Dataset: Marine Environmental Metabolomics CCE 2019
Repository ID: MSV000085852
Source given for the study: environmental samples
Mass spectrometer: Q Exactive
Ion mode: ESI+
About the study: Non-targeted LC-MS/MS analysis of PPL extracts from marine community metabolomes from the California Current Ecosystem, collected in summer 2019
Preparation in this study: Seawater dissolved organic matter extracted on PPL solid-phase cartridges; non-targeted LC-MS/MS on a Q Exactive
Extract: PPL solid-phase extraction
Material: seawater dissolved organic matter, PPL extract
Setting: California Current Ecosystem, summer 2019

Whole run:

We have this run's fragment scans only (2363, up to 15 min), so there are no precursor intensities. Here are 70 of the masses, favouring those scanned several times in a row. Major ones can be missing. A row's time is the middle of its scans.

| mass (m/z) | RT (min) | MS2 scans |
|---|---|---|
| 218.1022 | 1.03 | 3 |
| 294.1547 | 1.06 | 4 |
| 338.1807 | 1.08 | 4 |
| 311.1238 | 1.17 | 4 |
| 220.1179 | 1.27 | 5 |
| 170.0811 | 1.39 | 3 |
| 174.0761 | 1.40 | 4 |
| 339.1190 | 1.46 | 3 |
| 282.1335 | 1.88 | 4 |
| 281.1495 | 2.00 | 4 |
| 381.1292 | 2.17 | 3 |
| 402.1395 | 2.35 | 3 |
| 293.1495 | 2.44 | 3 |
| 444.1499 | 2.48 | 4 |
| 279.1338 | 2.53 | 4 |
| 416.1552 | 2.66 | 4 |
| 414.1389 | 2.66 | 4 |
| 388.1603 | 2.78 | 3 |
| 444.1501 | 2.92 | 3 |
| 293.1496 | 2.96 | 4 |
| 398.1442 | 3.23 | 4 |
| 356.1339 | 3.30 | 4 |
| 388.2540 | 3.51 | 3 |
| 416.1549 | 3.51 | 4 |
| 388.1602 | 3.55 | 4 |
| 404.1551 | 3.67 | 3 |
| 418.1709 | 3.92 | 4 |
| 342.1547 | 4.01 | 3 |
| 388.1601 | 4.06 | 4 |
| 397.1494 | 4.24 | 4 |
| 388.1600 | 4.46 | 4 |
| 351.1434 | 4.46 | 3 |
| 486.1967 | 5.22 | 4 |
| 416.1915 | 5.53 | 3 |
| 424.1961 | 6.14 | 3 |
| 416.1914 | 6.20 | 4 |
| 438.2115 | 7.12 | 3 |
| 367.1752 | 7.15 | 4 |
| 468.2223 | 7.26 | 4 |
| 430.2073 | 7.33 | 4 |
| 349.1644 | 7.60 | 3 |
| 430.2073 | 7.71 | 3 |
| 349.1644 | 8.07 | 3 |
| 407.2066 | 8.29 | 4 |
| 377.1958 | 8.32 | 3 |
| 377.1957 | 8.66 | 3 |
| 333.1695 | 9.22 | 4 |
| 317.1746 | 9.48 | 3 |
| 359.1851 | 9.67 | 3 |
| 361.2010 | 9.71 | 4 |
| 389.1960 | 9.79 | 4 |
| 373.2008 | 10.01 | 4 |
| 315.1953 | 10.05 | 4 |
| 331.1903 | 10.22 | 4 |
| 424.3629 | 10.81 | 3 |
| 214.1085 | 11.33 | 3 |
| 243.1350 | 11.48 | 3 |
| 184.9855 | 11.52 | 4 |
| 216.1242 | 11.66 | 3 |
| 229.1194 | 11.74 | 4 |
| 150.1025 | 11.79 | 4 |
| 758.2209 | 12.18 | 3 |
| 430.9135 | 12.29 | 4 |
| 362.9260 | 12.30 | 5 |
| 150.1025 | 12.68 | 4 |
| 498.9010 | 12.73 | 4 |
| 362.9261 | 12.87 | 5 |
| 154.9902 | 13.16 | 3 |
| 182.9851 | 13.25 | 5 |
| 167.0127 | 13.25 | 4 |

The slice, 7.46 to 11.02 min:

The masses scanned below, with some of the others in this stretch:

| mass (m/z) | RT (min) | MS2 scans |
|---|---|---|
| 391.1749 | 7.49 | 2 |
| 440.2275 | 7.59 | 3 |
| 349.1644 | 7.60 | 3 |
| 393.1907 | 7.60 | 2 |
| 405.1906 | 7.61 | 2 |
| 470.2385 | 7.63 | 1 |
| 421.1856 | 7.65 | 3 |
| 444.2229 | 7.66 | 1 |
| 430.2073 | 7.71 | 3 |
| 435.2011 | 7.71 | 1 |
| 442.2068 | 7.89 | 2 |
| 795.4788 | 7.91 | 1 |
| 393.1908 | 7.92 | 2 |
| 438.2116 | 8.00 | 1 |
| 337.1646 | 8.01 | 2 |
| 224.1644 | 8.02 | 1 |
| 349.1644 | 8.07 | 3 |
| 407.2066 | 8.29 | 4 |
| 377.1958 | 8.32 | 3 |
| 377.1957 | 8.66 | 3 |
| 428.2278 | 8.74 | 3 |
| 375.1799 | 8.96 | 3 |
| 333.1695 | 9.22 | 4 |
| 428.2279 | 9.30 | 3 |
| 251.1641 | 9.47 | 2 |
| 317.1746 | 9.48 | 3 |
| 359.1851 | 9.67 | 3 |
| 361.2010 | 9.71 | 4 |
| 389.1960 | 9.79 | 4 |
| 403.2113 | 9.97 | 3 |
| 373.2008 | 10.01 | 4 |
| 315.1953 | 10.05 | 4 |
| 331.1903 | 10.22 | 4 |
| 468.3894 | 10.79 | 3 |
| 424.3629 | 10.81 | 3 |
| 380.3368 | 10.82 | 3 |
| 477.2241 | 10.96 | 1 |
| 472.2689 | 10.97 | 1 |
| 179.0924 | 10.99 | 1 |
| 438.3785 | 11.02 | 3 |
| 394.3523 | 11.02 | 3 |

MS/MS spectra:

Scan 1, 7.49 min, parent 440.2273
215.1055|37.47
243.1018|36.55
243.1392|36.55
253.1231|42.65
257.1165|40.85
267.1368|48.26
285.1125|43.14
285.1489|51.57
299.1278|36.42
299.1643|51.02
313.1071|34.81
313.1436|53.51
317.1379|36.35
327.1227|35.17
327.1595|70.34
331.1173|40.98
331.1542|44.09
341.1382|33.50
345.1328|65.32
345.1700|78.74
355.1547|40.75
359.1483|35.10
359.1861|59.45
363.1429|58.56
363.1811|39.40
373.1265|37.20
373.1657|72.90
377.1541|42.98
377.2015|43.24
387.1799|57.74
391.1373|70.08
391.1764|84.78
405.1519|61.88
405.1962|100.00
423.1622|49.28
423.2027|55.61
C22H34NO8+; most likely C22H30O8 as [M+NH4]+. No structure assigned. Estimated probability 0.98.
Peak formulas, by exact mass: 243.1392 C16H19O2+ loss of C6H15NO6; 299.1643 C19H23O3+; 313.1436 C19H21O4+; 327.1227 C19H19O5+; 327.1595 C20H23O4+; 331.1542 C19H23O5+; 341.1382 C20H21O5+; 345.1328 C19H21O6+; 345.1700 C20H25O5+; 355.1547 C21H23O5+; 359.1861 C21H27O5+; 363.1811 C20H27O6+ loss of C2H7NO2; 373.1657 C21H25O6+; 387.1799 C22H27O6+ loss of 2 H2O + NH3; 391.1764 C21H27O7+; 423.2027 C22H31O8+ loss of NH3

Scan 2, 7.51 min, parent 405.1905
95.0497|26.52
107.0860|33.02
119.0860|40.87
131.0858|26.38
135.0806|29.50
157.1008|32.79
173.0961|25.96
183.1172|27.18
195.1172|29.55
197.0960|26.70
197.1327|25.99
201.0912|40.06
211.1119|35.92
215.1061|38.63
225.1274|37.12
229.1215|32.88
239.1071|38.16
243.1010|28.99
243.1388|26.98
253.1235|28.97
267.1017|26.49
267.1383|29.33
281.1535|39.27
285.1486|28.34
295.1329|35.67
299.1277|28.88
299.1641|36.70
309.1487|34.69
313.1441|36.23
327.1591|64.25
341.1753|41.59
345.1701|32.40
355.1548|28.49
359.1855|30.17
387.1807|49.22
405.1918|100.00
C22H29O7+; most likely C22H28O7 as [M+H]+. No structure assigned. Estimated probability 0.83.
Peak formulas, by exact mass: 95.0497 C6H7O+; 107.0860 C8H11+; 119.0860 C9H11+; 131.0858 C10H11+; 135.0806 C9H11O+; 183.1172 C14H15+; 195.1172 C15H15+; 197.0960 C14H13O+; 197.1327 C15H17+; 201.0912 C13H13O2+; 211.1119 C15H15O+ loss of C7H14O6; 225.1274 C16H17O+ loss of C6H12O6; 239.1071 C16H15O2+ loss of C6H14O5; 243.1388 C16H19O2+ loss of C6H10O5; 253.1235 C17H17O2+ loss of C5H12O5; 267.1383 C18H19O2+ loss of C4H10O5; 281.1535 C19H21O2+ loss of C3H8O5; 285.1486 C18H21O3+ loss of C4H8O4; 295.1329 C19H19O3+; 299.1277 C18H19O4+ loss of C4H10O3; 299.1641 C19H23O3+ loss of C3H6O4; 309.1487 C20H21O3+; 313.1441 C19H21O4+ loss of C3H8O3; 327.1591 C20H23O4+ loss of C2H6O3; 341.1753 C21H25O4+ loss of CH2O2 + H2O; 345.1701 C20H25O5+ loss of C2H4O2; 355.1548 C21H23O5+; 359.1855 C21H27O5+ loss of CH2O2; 387.1807 C22H27O6+ loss of H2O; 405.1918 C22H29O7+ (precursor)

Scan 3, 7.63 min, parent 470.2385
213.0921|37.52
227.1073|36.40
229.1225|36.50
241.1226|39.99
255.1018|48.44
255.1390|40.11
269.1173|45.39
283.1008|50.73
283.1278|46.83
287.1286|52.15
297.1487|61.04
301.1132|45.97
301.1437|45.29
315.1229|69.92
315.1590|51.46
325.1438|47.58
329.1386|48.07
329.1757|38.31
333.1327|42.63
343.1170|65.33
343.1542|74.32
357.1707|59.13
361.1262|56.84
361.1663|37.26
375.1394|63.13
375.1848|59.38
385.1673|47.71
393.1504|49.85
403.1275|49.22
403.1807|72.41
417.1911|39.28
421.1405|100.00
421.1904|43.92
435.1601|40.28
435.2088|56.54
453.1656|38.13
The ion is C23H36NO9+. Some main peaks are unassigned, so the spectrum may be mixed.

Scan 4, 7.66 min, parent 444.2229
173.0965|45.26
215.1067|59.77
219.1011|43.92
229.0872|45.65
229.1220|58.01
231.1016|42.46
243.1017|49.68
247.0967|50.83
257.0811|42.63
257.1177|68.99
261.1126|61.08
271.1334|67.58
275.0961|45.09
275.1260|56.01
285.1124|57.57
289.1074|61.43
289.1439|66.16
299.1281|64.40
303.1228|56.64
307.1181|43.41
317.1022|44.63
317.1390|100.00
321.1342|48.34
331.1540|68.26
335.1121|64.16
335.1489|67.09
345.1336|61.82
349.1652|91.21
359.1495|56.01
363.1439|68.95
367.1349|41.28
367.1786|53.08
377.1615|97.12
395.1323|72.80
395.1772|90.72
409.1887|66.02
C21H34NO9+; most likely C21H30O9 as [M+NH4]+. No structure assigned.

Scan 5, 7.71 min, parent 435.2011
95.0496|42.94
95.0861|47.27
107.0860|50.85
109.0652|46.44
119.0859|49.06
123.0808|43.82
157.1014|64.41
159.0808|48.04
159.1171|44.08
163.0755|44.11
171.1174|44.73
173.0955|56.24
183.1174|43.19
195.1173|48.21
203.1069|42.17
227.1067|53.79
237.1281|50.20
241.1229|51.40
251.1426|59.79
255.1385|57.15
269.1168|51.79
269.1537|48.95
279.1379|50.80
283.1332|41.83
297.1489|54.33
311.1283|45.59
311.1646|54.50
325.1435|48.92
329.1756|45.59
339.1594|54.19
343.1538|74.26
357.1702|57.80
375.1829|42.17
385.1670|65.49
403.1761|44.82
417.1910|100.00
C23H31O8+; most likely C23H30O8 as [M+H]+. No structure assigned. Estimated probability 0.83.
Peak formulas, by exact mass: 95.0496 C6H7O+; 95.0861 C7H11+; 107.0860 C8H11+; 109.0652 C7H9O+; 119.0859 C9H11+; 123.0808 C8H11O+; 159.0808 C11H11O+; 159.1171 C12H15+; 163.0755 C10H11O2+; 171.1174 C13H15+; 183.1174 C14H15+; 195.1173 C15H15+; 203.1069 C13H15O2+; 227.1067 C15H15O2+; 237.1281 C17H17O+ loss of C6H14O7; 241.1229 C16H17O2+ loss of C7H14O6; 255.1385 C17H19O2+ loss of C6H12O6; 269.1168 C17H17O3+ loss of C6H14O5; 269.1537 C18H21O2+ loss of C5H10O6; 283.1332 C18H19O3+ loss of C5H12O5; 297.1489 C19H21O3+ loss of C4H10O5; 311.1646 C20H23O3+ loss of C3H8O5; 325.1435 C20H21O4+; 329.1756 C20H25O4+ loss of C3H6O4; 339.1594 C21H23O4+; 343.1538 C20H23O5+ loss of C3H8O3; 357.1702 C21H25O5+ loss of C2H6O3; 375.1829 C21H27O6+ loss of C2H4O2; 385.1670 C22H25O6+; 403.1761 C22H27O7+ loss of CH4O; 417.1910 C23H29O7+ loss of H2O

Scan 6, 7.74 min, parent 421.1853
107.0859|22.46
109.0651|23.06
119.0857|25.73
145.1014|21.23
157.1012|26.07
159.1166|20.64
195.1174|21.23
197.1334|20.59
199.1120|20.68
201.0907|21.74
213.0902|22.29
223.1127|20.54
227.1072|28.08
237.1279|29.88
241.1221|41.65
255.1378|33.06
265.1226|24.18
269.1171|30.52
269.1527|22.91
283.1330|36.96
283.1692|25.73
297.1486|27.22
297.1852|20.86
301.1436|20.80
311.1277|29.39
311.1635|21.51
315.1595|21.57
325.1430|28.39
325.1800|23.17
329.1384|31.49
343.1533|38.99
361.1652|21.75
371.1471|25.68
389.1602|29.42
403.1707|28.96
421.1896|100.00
C22H29O8+; most likely C22H28O8 as [M+H]+. No structure assigned. Estimated probability 0.88.
Peak formulas, by exact mass: 107.0859 C8H11+; 109.0651 C7H9O+; 119.0857 C9H11+; 145.1014 C11H13+; 159.1166 C12H15+; 195.1174 C15H15+; 197.1334 C15H17+; 199.1120 C14H15O+; 201.0907 C13H13O2+; 223.1127 C16H15O+ loss of C6H14O7; 227.1072 C15H15O2+ loss of C7H14O6; 237.1279 C17H17O+ loss of C5H12O7; 241.1221 C16H17O2+ loss of C6H12O6; 255.1378 C17H19O2+ loss of C5H10O6; 269.1171 C17H17O3+ loss of C5H12O5; 283.1330 C18H19O3+ loss of C4H10O5; 283.1692 C19H23O2+ loss of C3H6O6; 297.1486 C19H21O3+ loss of C3H8O5; 297.1852 C20H25O2+ loss of C2H4O6; 301.1436 C18H21O4+ loss of C4H8O4; 311.1277 C19H19O4+; 315.1595 C19H23O4+ loss of C3H6O4; 325.1430 C20H21O4+; 325.1800 C21H25O3+ loss of CH4O5; 329.1384 C19H21O5+ loss of C3H8O3; 361.1652 C20H25O6+ loss of C2H4O2; 389.1602 C21H25O7+ loss of CH4O; 421.1896 C22H29O8+ (precursor)

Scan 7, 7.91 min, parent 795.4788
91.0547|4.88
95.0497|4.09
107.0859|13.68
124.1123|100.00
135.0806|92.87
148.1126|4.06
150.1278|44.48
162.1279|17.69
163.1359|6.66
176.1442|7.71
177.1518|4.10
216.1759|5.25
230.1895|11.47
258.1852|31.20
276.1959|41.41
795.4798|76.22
Fragments with one fitting formula: 162.1279 C11H16N+, 150.1278 C10H16N+, 124.1123 C8H14N+, 107.0859 C8H11+.

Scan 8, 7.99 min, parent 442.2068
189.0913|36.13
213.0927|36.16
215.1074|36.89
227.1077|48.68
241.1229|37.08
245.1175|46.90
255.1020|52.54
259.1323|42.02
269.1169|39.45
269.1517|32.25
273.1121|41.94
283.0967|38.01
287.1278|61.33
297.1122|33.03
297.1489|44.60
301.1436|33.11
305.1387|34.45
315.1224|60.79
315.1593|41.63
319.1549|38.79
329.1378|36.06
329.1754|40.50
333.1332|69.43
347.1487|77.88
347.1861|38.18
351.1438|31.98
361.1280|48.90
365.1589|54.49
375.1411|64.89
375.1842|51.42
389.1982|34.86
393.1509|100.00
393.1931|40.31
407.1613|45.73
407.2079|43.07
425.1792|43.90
C21H32NO9+; most likely C21H28O9 as [M+NH4]+. No structure assigned. Estimated probability 0.98.
Peak formulas, by exact mass: 189.0913 C12H13O2+; 213.0927 C14H13O2+; 215.1074 C14H15O2+; 227.1077 C15H15O2+; 241.1229 C16H17O2+; 245.1175 C15H17O3+ loss of C6H15NO6; 297.1122 C18H17O4+; 297.1489 C19H21O3+; 301.1436 C18H21O4+; 305.1387 C17H21O5+ loss of C4H11NO4; 315.1224 C18H19O5+; 315.1593 C19H23O4+; 319.1549 C18H23O5+ loss of C3H9NO4; 329.1754 C20H25O4+; 333.1332 C18H21O6+; 347.1487 C19H23O6+; 347.1861 C20H27O5+ loss of CH5NO4; 351.1438 C18H23O7+ loss of C3H9NO2; 361.1280 C19H21O7+

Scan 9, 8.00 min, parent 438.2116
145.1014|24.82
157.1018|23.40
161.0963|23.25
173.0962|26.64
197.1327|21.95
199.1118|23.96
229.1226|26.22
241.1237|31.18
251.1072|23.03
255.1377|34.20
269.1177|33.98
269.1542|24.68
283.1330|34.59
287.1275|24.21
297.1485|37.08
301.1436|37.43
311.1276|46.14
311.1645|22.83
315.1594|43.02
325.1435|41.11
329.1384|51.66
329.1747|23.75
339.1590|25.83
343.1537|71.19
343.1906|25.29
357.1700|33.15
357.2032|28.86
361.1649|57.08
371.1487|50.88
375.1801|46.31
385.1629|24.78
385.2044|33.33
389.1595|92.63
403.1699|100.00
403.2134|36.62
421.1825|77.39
C22H32NO8+; most likely C22H28O8 as [M+NH4]+. No structure assigned. Estimated probability 0.97. Class: Prenol lipids.
Peak formulas, by exact mass: 145.1014 C11H13+; 161.0963 C11H13O+; 197.1327 C15H17+; 199.1118 C14H15O+; 229.1226 C15H17O2+; 241.1237 C16H17O2+ loss of C6H15NO6; 255.1377 C17H19O2+ loss of C5H13NO6; 269.1542 C18H21O2+ loss of C4H11NO6; 287.1275 C17H19O4+ loss of C5H13NO4; 297.1485 C19H21O3+; 301.1436 C18H21O4+ loss of C4H11NO4; 311.1276 C19H19O4+; 311.1645 C20H23O3+; 315.1594 C19H23O4+ loss of C3H9NO4; 325.1435 C20H21O4+; 329.1384 C19H21O5+; 329.1747 C20H25O4+ loss of C2H7NO4; 339.1590 C21H23O4+; 343.1537 C20H23O5+; 343.1906 C21H27O4+ loss of CH5NO4; 357.1700 C21H25O5+; 361.1649 C20H25O6+ loss of C2H7NO2; 371.1487 C21H23O6+; 375.1801 C21H27O6+ loss of CH5NO2; 389.1595 C21H25O7+

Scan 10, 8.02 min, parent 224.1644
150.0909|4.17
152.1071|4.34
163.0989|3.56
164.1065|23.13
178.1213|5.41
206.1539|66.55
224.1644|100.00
C13H22NO2+; most likely C13H21NO2 as [M+H]+. No structure assigned. Estimated probability 0.85.
Peak formulas, by exact mass: 150.0909 C9H12NO+ loss of C4H10O; 152.1071 C9H14NO+ loss of C4H8O; 206.1539 C13H20NO+ loss of H2O; 224.1644 C13H22NO2+ (precursor)

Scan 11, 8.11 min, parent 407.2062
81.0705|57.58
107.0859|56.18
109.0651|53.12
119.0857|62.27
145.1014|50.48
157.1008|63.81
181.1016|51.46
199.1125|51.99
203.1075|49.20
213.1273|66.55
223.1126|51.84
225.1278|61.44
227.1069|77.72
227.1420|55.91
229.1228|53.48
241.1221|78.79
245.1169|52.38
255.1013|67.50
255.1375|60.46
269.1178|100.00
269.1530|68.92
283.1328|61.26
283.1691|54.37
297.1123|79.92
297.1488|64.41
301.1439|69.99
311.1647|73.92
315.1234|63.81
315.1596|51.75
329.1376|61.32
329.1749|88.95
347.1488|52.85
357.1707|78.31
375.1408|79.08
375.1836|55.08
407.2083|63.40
C22H31O7+; most likely C22H30O7 as [M+H]+. No structure assigned. A better scan would help confirm this. Estimated probability 0.83.
Peak formulas, by exact mass: 81.0705 C6H9+; 107.0859 C8H11+; 109.0651 C7H9O+; 119.0857 C9H11+; 145.1014 C11H13+; 181.1016 C14H13+; 199.1125 C14H15O+; 203.1075 C13H15O2+; 213.1273 C15H17O+ loss of C7H14O6; 223.1126 C16H15O+; 225.1278 C16H17O+ loss of C6H14O6; 227.1069 C15H15O2+ loss of C7H16O5; 229.1228 C15H17O2+ loss of C7H14O5; 241.1221 C16H17O2+ loss of C6H14O5; 245.1169 C15H17O3+ loss of C7H14O4; 283.1691 C19H23O2+ loss of C3H8O5; 297.1488 C19H21O3+; 301.1439 C18H21O4+ loss of C4H10O3; 311.1647 C20H23O3+; 315.1596 C19H23O4+ loss of C3H8O3; 329.1749 C20H25O4+ loss of C2H6O3; 347.1488 C19H23O6+ loss of C3H8O; 357.1707 C21H25O5+; 407.2083 C22H31O7+ (precursor)

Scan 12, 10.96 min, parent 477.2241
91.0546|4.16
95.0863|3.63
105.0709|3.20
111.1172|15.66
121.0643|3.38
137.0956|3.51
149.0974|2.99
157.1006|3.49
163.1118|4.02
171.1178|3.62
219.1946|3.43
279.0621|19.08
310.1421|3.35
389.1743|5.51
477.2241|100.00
Best ion formula, uncertain: C27H34NaO6+. Estimated probability 0.74.
Peak formulas, by exact mass: 91.0546 C7H7+; 95.0863 C7H11+; 105.0709 C8H9+; 111.1172 C8H15+; 121.0643 C8H9O+; 137.0956 C9H13O+; 149.0974 C10H13O+; 163.1118 C11H15O+; 171.1178 C13H15+; 310.1421 C16H22O6+•; 477.2241 C27H34NaO6+ (precursor)

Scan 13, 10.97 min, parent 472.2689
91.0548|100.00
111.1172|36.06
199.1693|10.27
Tentatively CC(C)C(=O)OCC(C)(C)C(OC(=O)c1ccccc1C(=O)OCc1ccccc1)C(C)C or a related isomer (C27H34O6, [M+NH4]+). Estimated probability 0.55. Class: Benzene and substituted derivatives.
Peak formulas, by exact mass: 91.0548 C7H7+; 111.1172 C8H15+; 199.1693 C12H23O2+

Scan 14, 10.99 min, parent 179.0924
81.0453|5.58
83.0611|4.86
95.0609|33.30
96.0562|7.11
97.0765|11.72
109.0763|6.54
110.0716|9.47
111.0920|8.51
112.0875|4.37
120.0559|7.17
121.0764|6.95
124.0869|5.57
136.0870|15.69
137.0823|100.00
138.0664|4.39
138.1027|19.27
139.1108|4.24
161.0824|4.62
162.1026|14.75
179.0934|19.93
C8H11N4O+; most likely C8H10N4O as [M+H]+. No structure assigned. Estimated probability 0.81.
Peak formulas, by exact mass: 81.0453 C4H5N2+ loss of C4H6N2O; 83.0611 C4H7N2+ loss of C4H4N2O; 95.0609 C5H7N2+ loss of C3H4N2O; 96.0562 C4H6N3+ loss of C4H5NO; 97.0765 C5H9N2+ loss of C3H2N2O; 109.0763 C6H9N2+ loss of C2H2N2O; 110.0716 C5H8N3+ loss of C3H3NO; 111.0920 C6H11N2+ loss of C2N2O; 112.0875 C5H10N3+ loss of C3HNO; 120.0559 C6H6N3+ loss of C2H5NO; 121.0764 C7H9N2+ loss of CH2N2O; 124.0869 C6H10N3+ loss of C2HNO; 136.0870 C7H10N3+ loss of HNCO; 137.0823 C6H9N4+ loss of C2H2O; 138.0664 C6H8N3O+ loss of C2H3N; 161.0824 C8H9N4+ loss of H2O; 179.0934 C8H11N4O+ (precursor)

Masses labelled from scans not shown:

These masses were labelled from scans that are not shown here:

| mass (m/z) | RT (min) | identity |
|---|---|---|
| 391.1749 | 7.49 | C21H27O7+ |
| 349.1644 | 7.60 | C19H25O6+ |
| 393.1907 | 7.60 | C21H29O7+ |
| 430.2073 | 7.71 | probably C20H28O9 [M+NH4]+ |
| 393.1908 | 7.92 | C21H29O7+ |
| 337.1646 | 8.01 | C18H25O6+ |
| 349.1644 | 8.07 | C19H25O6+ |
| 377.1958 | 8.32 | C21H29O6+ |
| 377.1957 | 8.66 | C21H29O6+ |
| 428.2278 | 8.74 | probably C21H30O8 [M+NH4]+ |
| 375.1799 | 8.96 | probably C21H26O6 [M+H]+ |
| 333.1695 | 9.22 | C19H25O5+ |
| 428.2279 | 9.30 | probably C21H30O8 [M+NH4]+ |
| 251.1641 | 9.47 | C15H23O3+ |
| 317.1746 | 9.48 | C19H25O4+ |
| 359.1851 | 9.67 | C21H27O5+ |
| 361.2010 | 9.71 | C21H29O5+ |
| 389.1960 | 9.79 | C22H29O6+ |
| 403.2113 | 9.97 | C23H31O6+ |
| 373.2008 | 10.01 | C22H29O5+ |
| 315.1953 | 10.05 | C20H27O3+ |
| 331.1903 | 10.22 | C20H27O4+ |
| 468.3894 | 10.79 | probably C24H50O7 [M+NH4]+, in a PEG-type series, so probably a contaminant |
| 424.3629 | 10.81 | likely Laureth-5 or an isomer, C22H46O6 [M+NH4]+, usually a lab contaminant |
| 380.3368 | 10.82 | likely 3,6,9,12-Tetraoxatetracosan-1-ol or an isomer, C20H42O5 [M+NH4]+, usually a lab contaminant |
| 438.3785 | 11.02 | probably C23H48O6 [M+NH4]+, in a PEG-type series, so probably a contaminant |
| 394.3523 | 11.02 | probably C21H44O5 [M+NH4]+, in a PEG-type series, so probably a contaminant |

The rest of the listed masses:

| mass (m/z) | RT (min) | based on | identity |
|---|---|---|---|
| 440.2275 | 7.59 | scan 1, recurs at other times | probably C22H30O8 [M+NH4]+ (perhaps background, or a peak's tail) |
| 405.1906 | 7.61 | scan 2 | probably C22H28O7 [M+H]+ |
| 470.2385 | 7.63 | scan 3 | probably C23H36NO9+ (the spectrum may be mixed) |
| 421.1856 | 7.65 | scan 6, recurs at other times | probably C22H28O8 [M+H]+ (perhaps background, or a peak's tail) |
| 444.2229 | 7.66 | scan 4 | probably C21H30O9 [M+NH4]+ |
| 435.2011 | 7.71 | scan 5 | probably C23H30O8 [M+H]+ |
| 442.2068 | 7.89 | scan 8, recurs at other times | probably C21H28O9 [M+NH4]+ (perhaps background, or a peak's tail) |
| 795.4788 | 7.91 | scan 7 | unknown |
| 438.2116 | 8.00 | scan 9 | probably C22H28O8 [M+NH4]+ |
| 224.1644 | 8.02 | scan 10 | probably C13H21NO2 [M+H]+ |
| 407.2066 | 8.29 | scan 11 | probably C22H30O7 [M+H]+ |
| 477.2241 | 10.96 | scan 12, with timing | probably [M+Na]+ of the molecule that gives 472.2689 (C27H34O6), usually a lab contaminant |
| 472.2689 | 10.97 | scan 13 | tentatively CC(C)C(=O)OCC(C)(C)C(OC(=O)c1ccccc1C(=O)OCc1ccccc1)C(C)C or an isomer, C27H34O6 [M+NH4]+, usually a lab contaminant |
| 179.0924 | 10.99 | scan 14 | probably C8H10N4O [M+H]+ |

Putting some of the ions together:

- At 10.97 min, 2 masses probably come from one molecule, tentatively CC(C)C(=O)OCC(C)(C)C(OC(=O)c1ccccc1C(=O)OCc1ccccc1)C(C)C or an isomer (C27H34O6), usually a lab contaminant: 472.2689 [M+NH4]+ and 477.2241 [M+Na]+.